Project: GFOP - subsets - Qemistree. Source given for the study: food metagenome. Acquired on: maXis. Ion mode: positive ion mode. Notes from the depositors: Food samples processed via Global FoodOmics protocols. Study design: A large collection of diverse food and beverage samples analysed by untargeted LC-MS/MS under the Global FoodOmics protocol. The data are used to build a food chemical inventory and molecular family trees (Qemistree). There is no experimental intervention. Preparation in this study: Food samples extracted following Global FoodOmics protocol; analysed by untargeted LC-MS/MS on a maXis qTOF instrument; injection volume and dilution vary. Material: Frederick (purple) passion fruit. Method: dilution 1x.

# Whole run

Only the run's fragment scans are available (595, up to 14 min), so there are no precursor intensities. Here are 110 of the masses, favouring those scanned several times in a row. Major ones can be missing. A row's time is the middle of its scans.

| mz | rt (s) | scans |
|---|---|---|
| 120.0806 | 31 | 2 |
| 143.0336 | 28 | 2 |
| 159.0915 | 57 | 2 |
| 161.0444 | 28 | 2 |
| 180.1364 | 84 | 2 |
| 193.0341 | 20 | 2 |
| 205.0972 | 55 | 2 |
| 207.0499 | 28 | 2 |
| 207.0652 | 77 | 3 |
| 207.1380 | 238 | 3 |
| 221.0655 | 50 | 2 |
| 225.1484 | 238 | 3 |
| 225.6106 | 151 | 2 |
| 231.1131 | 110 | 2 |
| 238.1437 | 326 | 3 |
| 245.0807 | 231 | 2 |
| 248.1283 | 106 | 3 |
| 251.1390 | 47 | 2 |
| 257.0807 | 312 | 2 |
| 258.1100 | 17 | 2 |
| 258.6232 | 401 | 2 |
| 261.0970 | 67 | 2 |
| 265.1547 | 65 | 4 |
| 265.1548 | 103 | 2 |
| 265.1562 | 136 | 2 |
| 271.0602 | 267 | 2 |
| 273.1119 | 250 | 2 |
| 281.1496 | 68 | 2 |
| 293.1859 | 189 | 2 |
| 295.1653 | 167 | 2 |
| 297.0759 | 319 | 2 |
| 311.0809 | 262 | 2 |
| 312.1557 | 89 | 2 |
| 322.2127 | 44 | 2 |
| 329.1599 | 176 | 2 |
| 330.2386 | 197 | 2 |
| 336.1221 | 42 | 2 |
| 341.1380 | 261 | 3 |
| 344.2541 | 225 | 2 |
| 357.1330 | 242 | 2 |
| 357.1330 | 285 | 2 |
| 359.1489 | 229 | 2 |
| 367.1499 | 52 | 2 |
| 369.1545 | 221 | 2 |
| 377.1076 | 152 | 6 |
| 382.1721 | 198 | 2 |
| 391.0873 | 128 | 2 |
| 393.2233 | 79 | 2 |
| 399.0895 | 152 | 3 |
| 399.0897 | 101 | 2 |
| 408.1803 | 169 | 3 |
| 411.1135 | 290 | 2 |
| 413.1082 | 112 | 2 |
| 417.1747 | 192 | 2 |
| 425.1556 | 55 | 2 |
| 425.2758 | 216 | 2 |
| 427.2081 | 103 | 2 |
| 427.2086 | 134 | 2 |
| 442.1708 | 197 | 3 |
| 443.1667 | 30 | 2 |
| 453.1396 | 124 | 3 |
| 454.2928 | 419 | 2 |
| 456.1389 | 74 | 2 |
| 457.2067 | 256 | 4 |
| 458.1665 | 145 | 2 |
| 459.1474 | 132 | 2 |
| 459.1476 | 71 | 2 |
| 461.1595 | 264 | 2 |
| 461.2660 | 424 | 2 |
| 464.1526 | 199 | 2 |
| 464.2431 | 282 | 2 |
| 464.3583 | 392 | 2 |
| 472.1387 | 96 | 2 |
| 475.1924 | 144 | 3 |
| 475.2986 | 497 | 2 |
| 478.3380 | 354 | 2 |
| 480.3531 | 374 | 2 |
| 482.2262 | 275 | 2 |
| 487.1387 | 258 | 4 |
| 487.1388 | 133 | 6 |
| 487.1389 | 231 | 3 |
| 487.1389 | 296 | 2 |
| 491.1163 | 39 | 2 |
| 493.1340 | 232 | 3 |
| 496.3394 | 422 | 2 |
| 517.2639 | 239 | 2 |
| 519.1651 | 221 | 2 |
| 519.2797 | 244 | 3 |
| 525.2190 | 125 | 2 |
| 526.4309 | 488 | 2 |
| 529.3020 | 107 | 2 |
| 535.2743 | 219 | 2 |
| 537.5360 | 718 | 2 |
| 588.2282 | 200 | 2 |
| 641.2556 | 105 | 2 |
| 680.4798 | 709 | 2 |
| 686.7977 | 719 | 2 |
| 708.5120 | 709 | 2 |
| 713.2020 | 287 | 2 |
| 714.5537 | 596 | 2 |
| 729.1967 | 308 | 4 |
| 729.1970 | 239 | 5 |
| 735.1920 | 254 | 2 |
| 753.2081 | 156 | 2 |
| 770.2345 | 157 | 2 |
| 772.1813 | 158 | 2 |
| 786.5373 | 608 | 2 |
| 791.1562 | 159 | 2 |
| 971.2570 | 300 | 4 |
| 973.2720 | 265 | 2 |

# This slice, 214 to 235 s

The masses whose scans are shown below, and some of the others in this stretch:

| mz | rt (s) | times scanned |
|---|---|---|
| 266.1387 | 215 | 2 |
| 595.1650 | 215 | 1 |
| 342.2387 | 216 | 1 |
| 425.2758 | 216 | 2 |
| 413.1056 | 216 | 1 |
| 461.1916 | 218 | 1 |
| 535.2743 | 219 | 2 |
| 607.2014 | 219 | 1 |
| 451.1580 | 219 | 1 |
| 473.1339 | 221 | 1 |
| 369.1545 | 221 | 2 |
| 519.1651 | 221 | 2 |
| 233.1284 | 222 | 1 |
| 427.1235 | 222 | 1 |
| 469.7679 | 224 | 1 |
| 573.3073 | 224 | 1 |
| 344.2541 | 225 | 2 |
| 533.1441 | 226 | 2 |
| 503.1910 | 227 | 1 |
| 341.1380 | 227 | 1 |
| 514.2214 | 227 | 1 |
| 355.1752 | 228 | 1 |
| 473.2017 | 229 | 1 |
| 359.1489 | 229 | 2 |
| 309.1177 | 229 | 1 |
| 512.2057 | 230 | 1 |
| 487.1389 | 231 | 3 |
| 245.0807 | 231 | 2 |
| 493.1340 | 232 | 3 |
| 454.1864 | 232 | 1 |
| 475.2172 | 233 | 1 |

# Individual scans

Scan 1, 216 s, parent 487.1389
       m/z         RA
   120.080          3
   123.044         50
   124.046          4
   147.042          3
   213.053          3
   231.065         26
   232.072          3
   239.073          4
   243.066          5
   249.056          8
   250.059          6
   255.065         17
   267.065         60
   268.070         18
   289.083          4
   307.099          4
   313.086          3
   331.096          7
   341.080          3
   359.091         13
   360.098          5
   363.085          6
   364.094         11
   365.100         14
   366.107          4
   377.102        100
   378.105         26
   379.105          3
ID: Ion C28H23O8+, likely [M+H]+ of C28H22O8; structure open.
Peaks: m/z 377.102 C22H17O6+ loss of C6H6O2 | m/z 365.100 C21H17O6+ loss of C7H6O2 | m/z 364.094 C21H16O6+• | m/z 363.085 C21H15O6+ loss of C7H8O2 | m/z 359.091 C22H15O5+ loss of C6H8O3 | m/z 331.096 C21H15O4+ loss of C7H8O4 | m/z 267.065 C16H11O4+ | m/z 255.065 C15H11O4+ | m/z 243.066 C14H11O4+ | m/z 231.065 C13H11O4+ | m/z 123.044 C7H7O2+

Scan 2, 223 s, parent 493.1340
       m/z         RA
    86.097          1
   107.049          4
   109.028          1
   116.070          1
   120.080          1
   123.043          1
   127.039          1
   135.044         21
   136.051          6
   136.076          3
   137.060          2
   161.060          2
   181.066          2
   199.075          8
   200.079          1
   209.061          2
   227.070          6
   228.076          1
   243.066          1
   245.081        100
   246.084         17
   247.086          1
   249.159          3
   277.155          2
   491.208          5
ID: Best ion formula, uncertain: C23H25O12+.
Peaks: m/z 245.081 C14H13O4+ | m/z 227.070 C14H11O3+ | m/z 199.075 C13H11O2+ | m/z 135.044 C8H7O2+

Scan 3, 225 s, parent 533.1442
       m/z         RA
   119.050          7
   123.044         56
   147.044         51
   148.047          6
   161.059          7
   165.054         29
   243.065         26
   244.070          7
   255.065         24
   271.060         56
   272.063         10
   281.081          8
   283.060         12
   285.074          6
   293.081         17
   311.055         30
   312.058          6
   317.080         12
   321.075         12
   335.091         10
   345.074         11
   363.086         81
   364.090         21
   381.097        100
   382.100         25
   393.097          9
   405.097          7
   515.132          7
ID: Ion C29H25O10+, likely [M+H]+ of C29H24O10; structure open.
Ranked candidates for C29H24O10 [M+H]+: 5% Oc1cc(O)cc(C2c3c(O)cc4c(c3OC2c2ccc(O)c(O)c2)CC(O)C(c2ccc(O)c(O)c2)O4)c1 (in silico) | 4% jezonocinol A, Oc1cc(O)cc(C2c3c(cc(O)c4c3OC(c3ccc(O)c(O)c3)C(O)C4)OC2c2ccc(O)c(O)c2)c1 | 4% Oc1cc(O)cc(C2c3c(cc4c(c3O)CC(O)C(c3ccc(O)c(O)c3)O4)OC2c2ccc(O)c(O)c2)c1 (in silico) | 87% other
Peaks: m/z 515.132 C29H23O9+ loss of H2O | m/z 405.097 C23H17O7+ loss of C6H8O3 | m/z 393.097 C22H17O7+ loss of C7H8O3 | m/z 381.097 C21H17O7+ loss of C8H8O3 | m/z 363.086 C21H15O6+ loss of C8H10O4 | m/z 345.074 C21H13O5+ loss of C8H12O5 | m/z 335.091 C20H15O5+ loss of C9H10O5 | m/z 321.075 C19H13O5+ | m/z 317.080 C20H13O4+ | m/z 311.055 C17H11O6+ | m/z 293.081 C18H13O4+ | m/z 285.074 C16H13O5+ | m/z 283.060 C16H11O5+ | m/z 281.081 C17H13O4+ | m/z 271.060 C15H11O5+ | m/z 255.065 C15H11O4+ | m/z 243.065 C14H11O4+ | m/z 165.054 C9H9O3+ | m/z 161.059 C10H9O2+ | m/z 147.044 C9H7O2+ | m/z 123.044 C7H7O2+ | m/z 119.050 C8H7O+

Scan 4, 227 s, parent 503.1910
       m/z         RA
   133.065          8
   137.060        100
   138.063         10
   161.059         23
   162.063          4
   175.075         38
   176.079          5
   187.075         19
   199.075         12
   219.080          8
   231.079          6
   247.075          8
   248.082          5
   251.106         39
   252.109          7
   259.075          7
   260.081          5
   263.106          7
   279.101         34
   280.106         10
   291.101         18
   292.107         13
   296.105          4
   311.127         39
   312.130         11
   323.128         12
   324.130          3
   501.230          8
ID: C26H32O11, seen as [M+H-H2O]+. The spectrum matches Dehydrodiconiferyl alcohol 4-O-beta-D-glucopyranoside, COc1cc(C2Oc3c(OC)cc(C=CCO)cc3C2CO)ccc1OC1OC(CO)C(O)C(O)C1O (MSI level 2). Stereochemistry is not determined.
Peaks: m/z 323.128 C20H19O4+ loss of C6H12O6 | m/z 311.127 C19H19O4+ loss of C7H12O6 | m/z 291.101 C19H15O3+ | m/z 279.101 C18H15O3+ | m/z 263.106 C18H15O2+ | m/z 259.075 C18H11O2+ | m/z 251.106 C17H15O2+ | m/z 247.075 C17H11O2+ | m/z 231.079 C17H11O+ | m/z 219.080 C16H11O+ | m/z 199.075 C13H11O2+ | m/z 187.075 C12H11O2+ | m/z 175.075 C11H11O2+ | m/z 161.059 C10H9O2+ | m/z 137.060 C8H9O2+ | m/z 133.065 C9H9O+

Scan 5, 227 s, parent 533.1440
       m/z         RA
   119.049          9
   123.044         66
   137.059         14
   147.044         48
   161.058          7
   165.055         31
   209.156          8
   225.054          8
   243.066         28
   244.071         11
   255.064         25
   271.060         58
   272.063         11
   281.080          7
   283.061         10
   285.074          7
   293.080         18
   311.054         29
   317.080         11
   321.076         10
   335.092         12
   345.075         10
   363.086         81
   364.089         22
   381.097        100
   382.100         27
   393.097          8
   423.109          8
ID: Ion C29H25O10+, likely [M+H]+ of C29H24O10; structure open.
Ranked candidates for C29H24O10 [M+H]+: 5% Oc1cc(O)cc(C2c3c(O)cc4c(c3OC2c2ccc(O)c(O)c2)CC(O)C(c2ccc(O)c(O)c2)O4)c1 (in silico) | 4% jezonocinol A, Oc1cc(O)cc(C2c3c(cc(O)c4c3OC(c3ccc(O)c(O)c3)C(O)C4)OC2c2ccc(O)c(O)c2)c1 | 4% Oc1cc(O)cc(C2c3c(cc4c(c3O)CC(O)C(c3ccc(O)c(O)c3)O4)OC2c2ccc(O)c(O)c2)c1 (in silico) | 87% other
Peaks: m/z 393.097 C22H17O7+ loss of C7H8O3 | m/z 381.097 C21H17O7+ loss of C8H8O3 | m/z 363.086 C21H15O6+ loss of C8H10O4 | m/z 345.075 C21H13O5+ loss of C8H12O5 | m/z 321.076 C19H13O5+ | m/z 317.080 C20H13O4+ | m/z 311.054 C17H11O6+ | m/z 293.080 C18H13O4+ | m/z 283.061 C16H11O5+ | m/z 281.080 C17H13O4+ | m/z 271.060 C15H11O5+ | m/z 255.064 C15H11O4+ | m/z 243.066 C14H11O4+ | m/z 225.054 C14H9O3+ | m/z 165.055 C9H9O3+ | m/z 147.044 C9H7O2+ | m/z 137.059 C8H9O2+ | m/z 123.044 C7H7O2+ | m/z 119.049 C8H7O+

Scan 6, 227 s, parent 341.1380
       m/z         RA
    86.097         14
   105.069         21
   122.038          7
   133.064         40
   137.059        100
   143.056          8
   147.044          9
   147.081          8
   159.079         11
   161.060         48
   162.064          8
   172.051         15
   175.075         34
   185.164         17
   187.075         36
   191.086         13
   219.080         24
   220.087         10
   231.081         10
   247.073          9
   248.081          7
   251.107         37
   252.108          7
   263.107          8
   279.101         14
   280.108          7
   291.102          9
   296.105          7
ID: Formula only (level 4): ion C20H21O5+; adduct uncertain.
Peaks: m/z 291.102 C19H15O3+ | m/z 279.101 C18H15O3+ loss of C2H6O2 | m/z 263.107 C18H15O2+ loss of C2H6O3 | m/z 251.107 C17H15O2+ loss of C3H6O3 | m/z 231.081 C17H11O+ | m/z 219.080 C16H11O+ loss of C4H10O4 | m/z 191.086 C15H11+ loss of C5H10O5 | m/z 187.075 C12H11O2+ loss of C8H10O3 | m/z 175.075 C11H11O2+ loss of C9H10O3 | m/z 172.051 C11H8O2+• | m/z 161.060 C10H9O2+ loss of C10H12O3 | m/z 147.044 C9H7O2+ loss of C11H14O3 | m/z 137.059 C8H9O2+ | m/z 133.064 C9H9O+ | m/z 105.069 C8H9+

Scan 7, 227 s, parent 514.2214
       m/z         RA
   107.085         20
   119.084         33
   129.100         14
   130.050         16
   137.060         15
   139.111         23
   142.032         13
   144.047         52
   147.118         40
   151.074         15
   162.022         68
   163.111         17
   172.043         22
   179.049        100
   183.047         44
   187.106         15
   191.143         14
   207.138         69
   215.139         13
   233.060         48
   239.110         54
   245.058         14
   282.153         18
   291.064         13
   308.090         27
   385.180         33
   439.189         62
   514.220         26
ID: Ion C23H36N3O8S+, likely [M+H]+ of C23H35N3O8S; structure open. Likely class: Carboxylic acids and derivatives.
Peaks: m/z 514.220 precursor | m/z 439.189 C21H31N2O6S+ loss of C2H5NO2 | m/z 385.180 C18H29N2O5S+ loss of C5H7NO3 | m/z 308.090 C10H18N3O6S+ | m/z 291.064 C10H15N2O6S+ | m/z 282.153 C15H24NO2S+ | m/z 239.110 C13H19O2S+ | m/z 233.060 C16H9O2+ | m/z 215.139 C10H19N2O3+ | m/z 207.138 C13H19O2+ | m/z 191.143 C13H19O+ | m/z 183.047 C9H11O2S+ | m/z 172.043 C7H10NO2S+ | m/z 163.111 C9H13N3+• | m/z 162.022 C5H8NO3S+ | m/z 151.074 C9H11O2+ | m/z 147.118 C11H15+ | m/z 144.047 C6H10NOS+ | m/z 142.032 C6H8NOS+ | m/z 139.111 C9H15O+ | m/z 137.060 C8H9O2+ | m/z 130.050 C5H8NO3+ | m/z 119.084 C9H11+ | m/z 107.085 C8H11+

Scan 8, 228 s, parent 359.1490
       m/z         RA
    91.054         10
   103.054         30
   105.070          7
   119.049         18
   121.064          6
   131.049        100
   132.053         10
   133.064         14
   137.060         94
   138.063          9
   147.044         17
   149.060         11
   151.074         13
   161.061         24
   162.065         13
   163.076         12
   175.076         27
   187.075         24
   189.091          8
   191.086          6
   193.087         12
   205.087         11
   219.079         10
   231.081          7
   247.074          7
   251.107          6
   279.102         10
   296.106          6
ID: Tentatively COc1cc(C(O)C(CO)Oc2ccc(C=CCO)cc2OC)ccc1O (C20H24O7, [M+H-H2O]+).
Ranked candidates for C20H24O7 [M+H-H2O]+: 56% COc1cc(C(O)C(CO)Oc2ccc(C=CCO)cc2OC)ccc1O | 44% other
Peaks: m/z 279.102 C18H15O3+ | m/z 251.107 C17H15O2+ loss of C3H8O4 | m/z 191.086 C15H11+ loss of C5H12O6 | m/z 189.091 C12H13O2+ loss of C8H10O4 | m/z 187.075 C12H11O2+ loss of C8H12O4 | m/z 175.076 C11H11O2+ loss of C9H12O4 | m/z 163.076 C10H11O2+ loss of C10H12O4 | m/z 151.074 C9H11O2+ | m/z 149.060 C9H9O2+ | m/z 147.044 C9H7O2+ | m/z 137.060 C8H9O2+ | m/z 133.064 C9H9O+ | m/z 131.049 C9H7O+ | m/z 121.064 C8H9O+ | m/z 119.049 C8H7O+ | m/z 105.070 C8H9+ | m/z 103.054 C8H7+ | m/z 91.054 C7H7+

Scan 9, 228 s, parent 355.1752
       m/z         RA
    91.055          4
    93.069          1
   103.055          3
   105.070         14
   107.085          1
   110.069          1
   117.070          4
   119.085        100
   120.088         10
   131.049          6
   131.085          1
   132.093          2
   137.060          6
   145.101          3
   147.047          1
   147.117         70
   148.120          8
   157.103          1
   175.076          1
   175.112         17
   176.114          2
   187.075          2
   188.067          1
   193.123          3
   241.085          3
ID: Neutral losses: C6H12O6 to 175.112. Formula candidates: C18H27O7+, score 0.83. Top candidate: [M+H]+ of C18H26O7. Under C18H27O7+: assigned ions: 175.112 C12H15O+, 147.117 C11H15+, 137.060 C8H9O2+, 131.049 C9H7O+, 119.085 C9H11+, 105.070 C8H9+, 91.055 C7H7+. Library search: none.

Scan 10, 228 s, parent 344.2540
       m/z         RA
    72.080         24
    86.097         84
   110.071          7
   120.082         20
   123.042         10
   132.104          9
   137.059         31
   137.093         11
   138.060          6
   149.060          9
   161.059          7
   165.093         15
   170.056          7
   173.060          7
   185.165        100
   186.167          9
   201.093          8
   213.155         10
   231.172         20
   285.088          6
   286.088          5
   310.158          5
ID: Ion C17H34N3O4+, likely [M+H]+ of C17H33N3O4; structure open. Likely class: Polypeptides.
Peaks: m/z 231.172 C14H21N3+• | m/z 185.165 C10H21N2O+ loss of C7H13NO3 | m/z 173.060 C11H9O2+ | m/z 170.056 C6H8N3O3+ | m/z 161.059 C10H9O2+ | m/z 149.060 C9H9O2+ | m/z 137.059 C8H9O2+ | m/z 110.071 C5H8N3+ | m/z 86.097 C5H12N+ | m/z 72.080 C4H10N+

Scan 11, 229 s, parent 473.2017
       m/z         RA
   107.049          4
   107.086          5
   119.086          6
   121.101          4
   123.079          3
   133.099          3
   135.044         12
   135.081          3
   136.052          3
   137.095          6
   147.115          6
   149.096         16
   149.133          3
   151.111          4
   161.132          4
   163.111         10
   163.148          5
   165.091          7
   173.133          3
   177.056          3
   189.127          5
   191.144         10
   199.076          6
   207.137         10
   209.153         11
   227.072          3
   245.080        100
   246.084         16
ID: Best ion formula, uncertain: C22H33O11+.
Peaks: m/z 245.080 C14H13O4+ | m/z 209.153 C13H21O2+ | m/z 207.137 C13H19O2+ | m/z 189.127 C13H17O+ | m/z 165.091 C10H13O2+ | m/z 163.148 C12H19+ | m/z 163.111 C11H15O+ | m/z 161.132 C12H17+ | m/z 149.096 C10H13O+ | m/z 137.095 C9H13O+ | m/z 135.044 C8H7O2+ | m/z 121.101 C9H13+ | m/z 119.086 C9H11+ | m/z 107.086 C8H11+ | m/z 107.049 C7H7O+

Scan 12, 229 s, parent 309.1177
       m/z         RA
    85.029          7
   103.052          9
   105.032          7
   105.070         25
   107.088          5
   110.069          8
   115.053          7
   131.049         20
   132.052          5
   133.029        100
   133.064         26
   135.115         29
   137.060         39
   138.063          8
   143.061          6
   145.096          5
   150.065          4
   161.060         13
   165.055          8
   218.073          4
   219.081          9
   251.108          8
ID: By mass alone: 105.070 C8H9+, 85.029 C4H5O2+. Formula: undetermined. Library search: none.

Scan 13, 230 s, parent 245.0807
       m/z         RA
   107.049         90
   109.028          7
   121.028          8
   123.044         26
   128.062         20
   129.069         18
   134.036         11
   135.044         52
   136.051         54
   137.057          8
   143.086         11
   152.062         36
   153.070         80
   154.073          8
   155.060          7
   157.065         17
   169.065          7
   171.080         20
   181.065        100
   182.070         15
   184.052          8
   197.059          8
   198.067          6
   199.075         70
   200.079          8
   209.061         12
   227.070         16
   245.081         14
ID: Composition C14H13O4+; not identified further.
Peaks: m/z 245.081 precursor | m/z 227.070 C14H11O3+ loss of H2O | m/z 199.075 C13H11O2+ loss of CH2O2 | m/z 197.059 C13H9O2+ loss of CH4O2 | m/z 181.065 C13H9O+ loss of CH2O2 + H2O | m/z 171.080 C12H11O+ loss of C2H2O3 | m/z 169.065 C12H9O+ loss of C2H4O3 | m/z 157.065 C11H9O+ loss of C3H4O3 | m/z 153.070 C12H9+ loss of C2H4O4 | m/z 152.062 C12H8+• | m/z 143.086 C11H11+ loss of C3H2O4 | m/z 136.051 C8H8O2+• | m/z 135.044 C8H7O2+ loss of C6H6O2 | m/z 134.036 C8H6O2+• | m/z 129.069 C10H9+ loss of C4H4O4 | m/z 128.062 C10H8+• | m/z 123.044 C7H7O2+ loss of C7H6O2 | m/z 121.028 C7H5O2+ loss of C7H8O2 | m/z 109.028 C6H5O2+ loss of C8H8O2 | m/z 107.049 C7H7O+ loss of C7H6O3

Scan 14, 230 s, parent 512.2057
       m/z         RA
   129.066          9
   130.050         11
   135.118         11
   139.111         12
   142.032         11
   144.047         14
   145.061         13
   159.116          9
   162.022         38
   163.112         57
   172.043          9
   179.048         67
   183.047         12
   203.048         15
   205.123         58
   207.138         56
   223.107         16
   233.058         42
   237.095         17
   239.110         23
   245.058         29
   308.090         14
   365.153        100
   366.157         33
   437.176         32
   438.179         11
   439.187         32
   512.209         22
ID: Ion C23H34N3O8S+, likely [M+H]+ of C23H33N3O8S; structure open. Likely class: Carboxylic acids and derivatives.
Ranked candidates for C23H33N3O8S [M+H]+: 15% CCCC(SCC(NC(=O)CCC(N)C(=O)O)C(=O)NCC(=O)O)C1(C)OC(=O)C2=C1CCC=C2 | 5% CC(C)(C)c1ccc(C(CC(=O)O)SCC(NC(=O)CCC(N)C(=O)O)C(=O)NCC(=O)O)cc1 (in silico) | 80% other
Peaks: m/z 512.209 precursor | m/z 365.153 C18H25N2O4S+ loss of C5H9NO4 | m/z 308.090 C10H18N3O6S+ | m/z 245.058 C9H13N2O4S+ | m/z 239.110 C13H19O2S+ | m/z 237.095 C13H17O2S+ | m/z 223.107 C11H15N2O3+ | m/z 207.138 C13H19O2+ | m/z 205.123 C13H17O2+ | m/z 183.047 C9H11O2S+ | m/z 172.043 C7H10NO2S+ | m/z 163.112 C11H15O+ | m/z 162.022 C5H8NO3S+ | m/z 159.116 C12H15+ | m/z 145.061 C5H9N2O3+ | m/z 144.047 C6H10NOS+ | m/z 142.032 C6H8NOS+ | m/z 135.118 C10H15+ | m/z 130.050 C5H8NO3+ | m/z 129.066 C5H9N2O2+

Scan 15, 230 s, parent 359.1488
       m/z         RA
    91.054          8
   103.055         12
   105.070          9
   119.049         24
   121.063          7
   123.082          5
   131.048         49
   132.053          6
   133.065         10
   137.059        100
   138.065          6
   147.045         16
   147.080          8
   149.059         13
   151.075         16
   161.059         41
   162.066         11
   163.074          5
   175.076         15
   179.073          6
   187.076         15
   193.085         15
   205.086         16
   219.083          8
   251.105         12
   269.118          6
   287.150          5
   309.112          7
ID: Tentatively COc1cc(C(O)C(CO)Oc2ccc(C=CCO)cc2OC)ccc1O (C20H24O7, [M+H-H2O]+).
Ranked candidates for C20H24O7 [M+H-H2O]+: 57% COc1cc(C(O)C(CO)Oc2ccc(C=CCO)cc2OC)ccc1O | 43% other
Peaks: m/z 309.112 C19H17O4+ | m/z 269.118 C17H17O3+ loss of C3H6O3 | m/z 205.086 C12H13O3+ loss of C8H10O3 | m/z 162.066 C10H10O2+• | m/z 161.059 C10H9O2+ loss of C10H14O4 | m/z 151.075 C9H11O2+ | m/z 149.059 C9H9O2+ | m/z 147.080 C10H11O+ | m/z 147.045 C9H7O2+ | m/z 137.059 C8H9O2+ | m/z 133.065 C9H9O+ | m/z 131.048 C9H7O+ | m/z 119.049 C8H7O+ | m/z 105.070 C8H9+ | m/z 103.055 C8H7+ | m/z 91.054 C7H7+

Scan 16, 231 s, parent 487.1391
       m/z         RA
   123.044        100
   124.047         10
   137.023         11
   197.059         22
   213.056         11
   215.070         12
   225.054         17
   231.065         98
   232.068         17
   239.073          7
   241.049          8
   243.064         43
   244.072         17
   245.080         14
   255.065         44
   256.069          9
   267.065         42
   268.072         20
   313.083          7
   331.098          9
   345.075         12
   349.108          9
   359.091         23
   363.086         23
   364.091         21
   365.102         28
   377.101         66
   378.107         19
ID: Ion C28H23O8+, likely [M+H]+ of C28H22O8; structure open.
Peaks: m/z 377.101 C22H17O6+ loss of C6H6O2 | m/z 365.102 C21H17O6+ loss of C7H6O2 | m/z 363.086 C21H15O6+ loss of C7H8O2 | m/z 359.091 C22H15O5+ loss of C6H8O3 | m/z 349.108 C21H17O5+ loss of C7H6O3 | m/z 345.075 C21H13O5+ loss of C7H10O3 | m/z 267.065 C16H11O4+ | m/z 255.065 C15H11O4+ | m/z 245.080 C14H13O4+ | m/z 243.064 C14H11O4+ | m/z 241.049 C14H9O4+ | m/z 231.065 C13H11O4+ | m/z 225.054 C14H9O3+ | m/z 215.070 C13H11O3+ | m/z 197.059 C13H9O2+ | m/z 137.023 C7H5O3+ | m/z 123.044 C7H7O2+

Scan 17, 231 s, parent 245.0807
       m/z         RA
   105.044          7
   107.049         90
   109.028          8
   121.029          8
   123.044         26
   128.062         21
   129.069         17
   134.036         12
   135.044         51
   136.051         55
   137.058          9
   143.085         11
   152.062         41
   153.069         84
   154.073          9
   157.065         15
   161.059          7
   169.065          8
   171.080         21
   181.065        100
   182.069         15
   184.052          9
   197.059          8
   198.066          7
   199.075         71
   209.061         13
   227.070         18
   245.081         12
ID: Composition C14H13O4+; not identified further.
Peaks: m/z 245.081 precursor | m/z 227.070 C14H11O3+ loss of H2O | m/z 199.075 C13H11O2+ loss of CH2O2 | m/z 197.059 C13H9O2+ loss of CH4O2 | m/z 181.065 C13H9O+ loss of CH2O2 + H2O | m/z 171.080 C12H11O+ loss of C2H2O3 | m/z 169.065 C12H9O+ loss of C2H4O3 | m/z 161.059 C10H9O2+ loss of C4H4O2 | m/z 157.065 C11H9O+ loss of C3H4O3 | m/z 153.069 C12H9+ loss of C2H4O4 | m/z 152.062 C12H8+• | m/z 143.085 C11H11+ loss of C3H2O4 | m/z 136.051 C8H8O2+• | m/z 135.044 C8H7O2+ loss of C6H6O2 | m/z 134.036 C8H6O2+• | m/z 129.069 C10H9+ loss of C4H4O4 | m/z 128.062 C10H8+• | m/z 123.044 C7H7O2+ loss of C7H6O2 | m/z 121.029 C7H5O2+ loss of C7H8O2 | m/z 109.028 C6H5O2+ loss of C8H8O2 | m/z 107.049 C7H7O+ loss of C7H6O3

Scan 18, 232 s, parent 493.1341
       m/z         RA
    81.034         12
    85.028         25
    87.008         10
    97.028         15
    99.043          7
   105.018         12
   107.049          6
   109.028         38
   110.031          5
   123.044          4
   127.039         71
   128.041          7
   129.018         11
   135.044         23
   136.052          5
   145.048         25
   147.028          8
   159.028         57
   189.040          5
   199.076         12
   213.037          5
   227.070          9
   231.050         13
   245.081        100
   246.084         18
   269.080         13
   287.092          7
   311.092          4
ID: Composition C23H25O12+; not identified further. Likely class: Stilbenes.
Peaks: m/z 311.092 C18H15O5+ loss of C5H10O7 | m/z 287.092 C16H15O5+ | m/z 269.080 C16H13O4+ | m/z 245.081 C14H13O4+ | m/z 231.050 C9H11O7+ | m/z 227.070 C14H11O3+ | m/z 199.076 C13H11O2+ | m/z 189.040 C7H9O6+ | m/z 159.028 C6H7O5+ | m/z 147.028 C5H7O5+ | m/z 135.044 C8H7O2+ | m/z 129.018 C5H5O4+ | m/z 127.039 C6H7O3+ | m/z 123.044 C7H7O2+ | m/z 109.028 C6H5O2+ | m/z 107.049 C7H7O+ | m/z 105.018 C3H5O4+ | m/z 99.043 C5H7O2+ | m/z 97.028 C5H5O2+ | m/z 87.008 C3H3O3+ | m/z 85.028 C4H5O2+ | m/z 81.034 C5H5O+

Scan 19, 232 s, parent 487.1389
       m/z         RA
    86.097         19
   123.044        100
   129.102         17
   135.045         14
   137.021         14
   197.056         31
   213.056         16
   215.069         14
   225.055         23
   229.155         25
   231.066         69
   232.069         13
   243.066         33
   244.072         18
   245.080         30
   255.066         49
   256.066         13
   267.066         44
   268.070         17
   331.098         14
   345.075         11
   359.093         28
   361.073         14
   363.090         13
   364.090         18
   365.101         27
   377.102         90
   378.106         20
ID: By mass alone: 129.102 C6H13N2O+, 123.044 C7H7O2+, 86.097 C5H12N+. Formula: undetermined. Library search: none.

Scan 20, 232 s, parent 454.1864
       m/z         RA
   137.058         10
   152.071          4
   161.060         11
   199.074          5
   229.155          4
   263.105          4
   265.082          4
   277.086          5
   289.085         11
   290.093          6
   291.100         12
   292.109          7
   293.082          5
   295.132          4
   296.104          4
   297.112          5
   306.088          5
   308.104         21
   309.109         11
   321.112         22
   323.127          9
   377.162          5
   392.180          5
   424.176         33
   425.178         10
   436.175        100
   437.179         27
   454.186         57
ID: Composition C25H28NO7+; not identified further.
Peaks: m/z 454.186 precursor | m/z 436.175 C25H26NO6+ loss of H2O | m/z 424.176 C24H26NO6+ loss of CH2O | m/z 323.127 C20H19O4+ loss of C5H9NO3 | m/z 321.112 C20H17O4+ loss of C5H11NO3 | m/z 308.104 C19H16O4+• | m/z 297.112 C18H17O4+ loss of C7H11NO3 | m/z 295.132 C19H19O3+ loss of C6H9NO4 | m/z 289.085 C19H13O3+ loss of C6H15NO4 | m/z 277.086 C18H13O3+ loss of C7H15NO4 | m/z 199.074 C13H11O2+ | m/z 161.060 C10H9O2+ | m/z 152.071 C8H10NO2+

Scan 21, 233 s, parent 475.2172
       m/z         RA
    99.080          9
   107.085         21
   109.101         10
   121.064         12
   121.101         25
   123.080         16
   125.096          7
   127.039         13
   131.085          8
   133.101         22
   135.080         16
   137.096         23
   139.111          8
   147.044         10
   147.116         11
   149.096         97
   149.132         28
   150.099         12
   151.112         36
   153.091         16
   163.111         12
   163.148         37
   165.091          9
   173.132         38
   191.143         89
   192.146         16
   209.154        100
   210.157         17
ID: Composition C22H35O11+; not identified further.
Peaks: m/z 209.154 C13H21O2+ | m/z 191.143 C13H19O+ | m/z 173.132 C13H17+ | m/z 165.091 C10H13O2+ | m/z 163.148 C12H19+ | m/z 163.111 C11H15O+ | m/z 153.091 C9H13O2+ | m/z 151.112 C10H15O+ | m/z 149.132 C11H17+ | m/z 149.096 C10H13O+ | m/z 147.116 C11H15+ | m/z 147.044 C9H7O2+ | m/z 139.111 C9H15O+ | m/z 137.096 C9H13O+ | m/z 135.080 C9H11O+ | m/z 133.101 C10H13+ | m/z 131.085 C10H11+ | m/z 127.039 C6H7O3+ | m/z 125.096 C8H13O+ | m/z 123.080 C8H11O+ | m/z 121.101 C9H13+ | m/z 121.064 C8H9O+ | m/z 109.101 C8H13+ | m/z 107.085 C8H11+ | m/z 99.080 C6H11O+

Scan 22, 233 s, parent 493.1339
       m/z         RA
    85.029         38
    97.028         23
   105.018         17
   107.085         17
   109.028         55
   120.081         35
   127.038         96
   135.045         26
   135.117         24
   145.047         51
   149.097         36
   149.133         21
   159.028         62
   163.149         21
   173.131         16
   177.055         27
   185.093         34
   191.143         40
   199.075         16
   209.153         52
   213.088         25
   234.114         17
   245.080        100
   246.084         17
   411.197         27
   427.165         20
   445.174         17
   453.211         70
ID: By mass alone: 159.028 C6H7O5+, 149.133 C11H17+, 135.117 C10H15+, 127.038 C6H7O3+, 120.081 C8H10N+, 109.028 C6H5O2+, 105.018 C3H5O4+, 97.028 C5H5O2+. Formula: undetermined. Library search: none.

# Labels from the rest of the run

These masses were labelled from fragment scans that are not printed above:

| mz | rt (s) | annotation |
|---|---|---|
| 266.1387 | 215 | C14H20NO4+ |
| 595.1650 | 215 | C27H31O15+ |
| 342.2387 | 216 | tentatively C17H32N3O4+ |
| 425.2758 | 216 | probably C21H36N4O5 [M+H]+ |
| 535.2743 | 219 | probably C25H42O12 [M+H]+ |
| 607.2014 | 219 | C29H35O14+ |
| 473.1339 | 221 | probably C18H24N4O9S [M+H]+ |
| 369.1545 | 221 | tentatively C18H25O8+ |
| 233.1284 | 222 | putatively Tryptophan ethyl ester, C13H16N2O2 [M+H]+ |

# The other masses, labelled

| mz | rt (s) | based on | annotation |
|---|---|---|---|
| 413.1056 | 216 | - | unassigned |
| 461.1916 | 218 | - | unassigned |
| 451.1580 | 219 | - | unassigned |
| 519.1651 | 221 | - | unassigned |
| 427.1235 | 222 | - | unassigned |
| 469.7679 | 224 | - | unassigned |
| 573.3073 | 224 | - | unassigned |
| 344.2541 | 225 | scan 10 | probably C17H33N3O4 [M+H]+ |
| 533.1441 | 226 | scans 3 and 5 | probably C29H24O10 [M+H]+ |
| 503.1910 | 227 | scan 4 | putatively Dehydrodiconiferyl alcohol 4-O-beta-D-glucopyranoside or an isomer, C26H32O11 [M+H-H2O]+ |
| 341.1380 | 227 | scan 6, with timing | probably [M+H-2H2O]+ of the molecule that gives 359.1489 (tentatively COc1cc(C(O)C(CO)Oc2ccc(C=CCO)cc2OC)ccc1O) |
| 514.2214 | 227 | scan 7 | probably C23H35N3O8S [M+H]+ |
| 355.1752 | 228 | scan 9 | unassigned |
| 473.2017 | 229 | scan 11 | tentatively C22H33O11+ |
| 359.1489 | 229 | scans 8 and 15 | tentatively COc1cc(C(O)C(CO)Oc2ccc(C=CCO)cc2OC)ccc1O, C20H24O7 [M+H-H2O]+ |
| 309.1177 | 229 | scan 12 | unassigned |
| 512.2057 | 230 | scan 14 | probably C23H33N3O8S [M+H]+ |
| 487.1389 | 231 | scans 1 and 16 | probably C28H22O8 [M+H]+ |
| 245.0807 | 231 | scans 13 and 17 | C14H13O4+ |
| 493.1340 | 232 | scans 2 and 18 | tentatively C23H25O12+ |
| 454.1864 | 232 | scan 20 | C25H28NO7+ |
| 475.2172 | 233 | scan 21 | C22H35O11+ |

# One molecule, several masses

- At 229 s, 2 masses probably come from one molecule, tentatively COc1cc(C(O)C(CO)Oc2ccc(C=CCO)cc2OC)ccc1O (C20H24O7): 359.1489 [M+H-H2O]+ and 341.1380 [M+H-2H2O]+.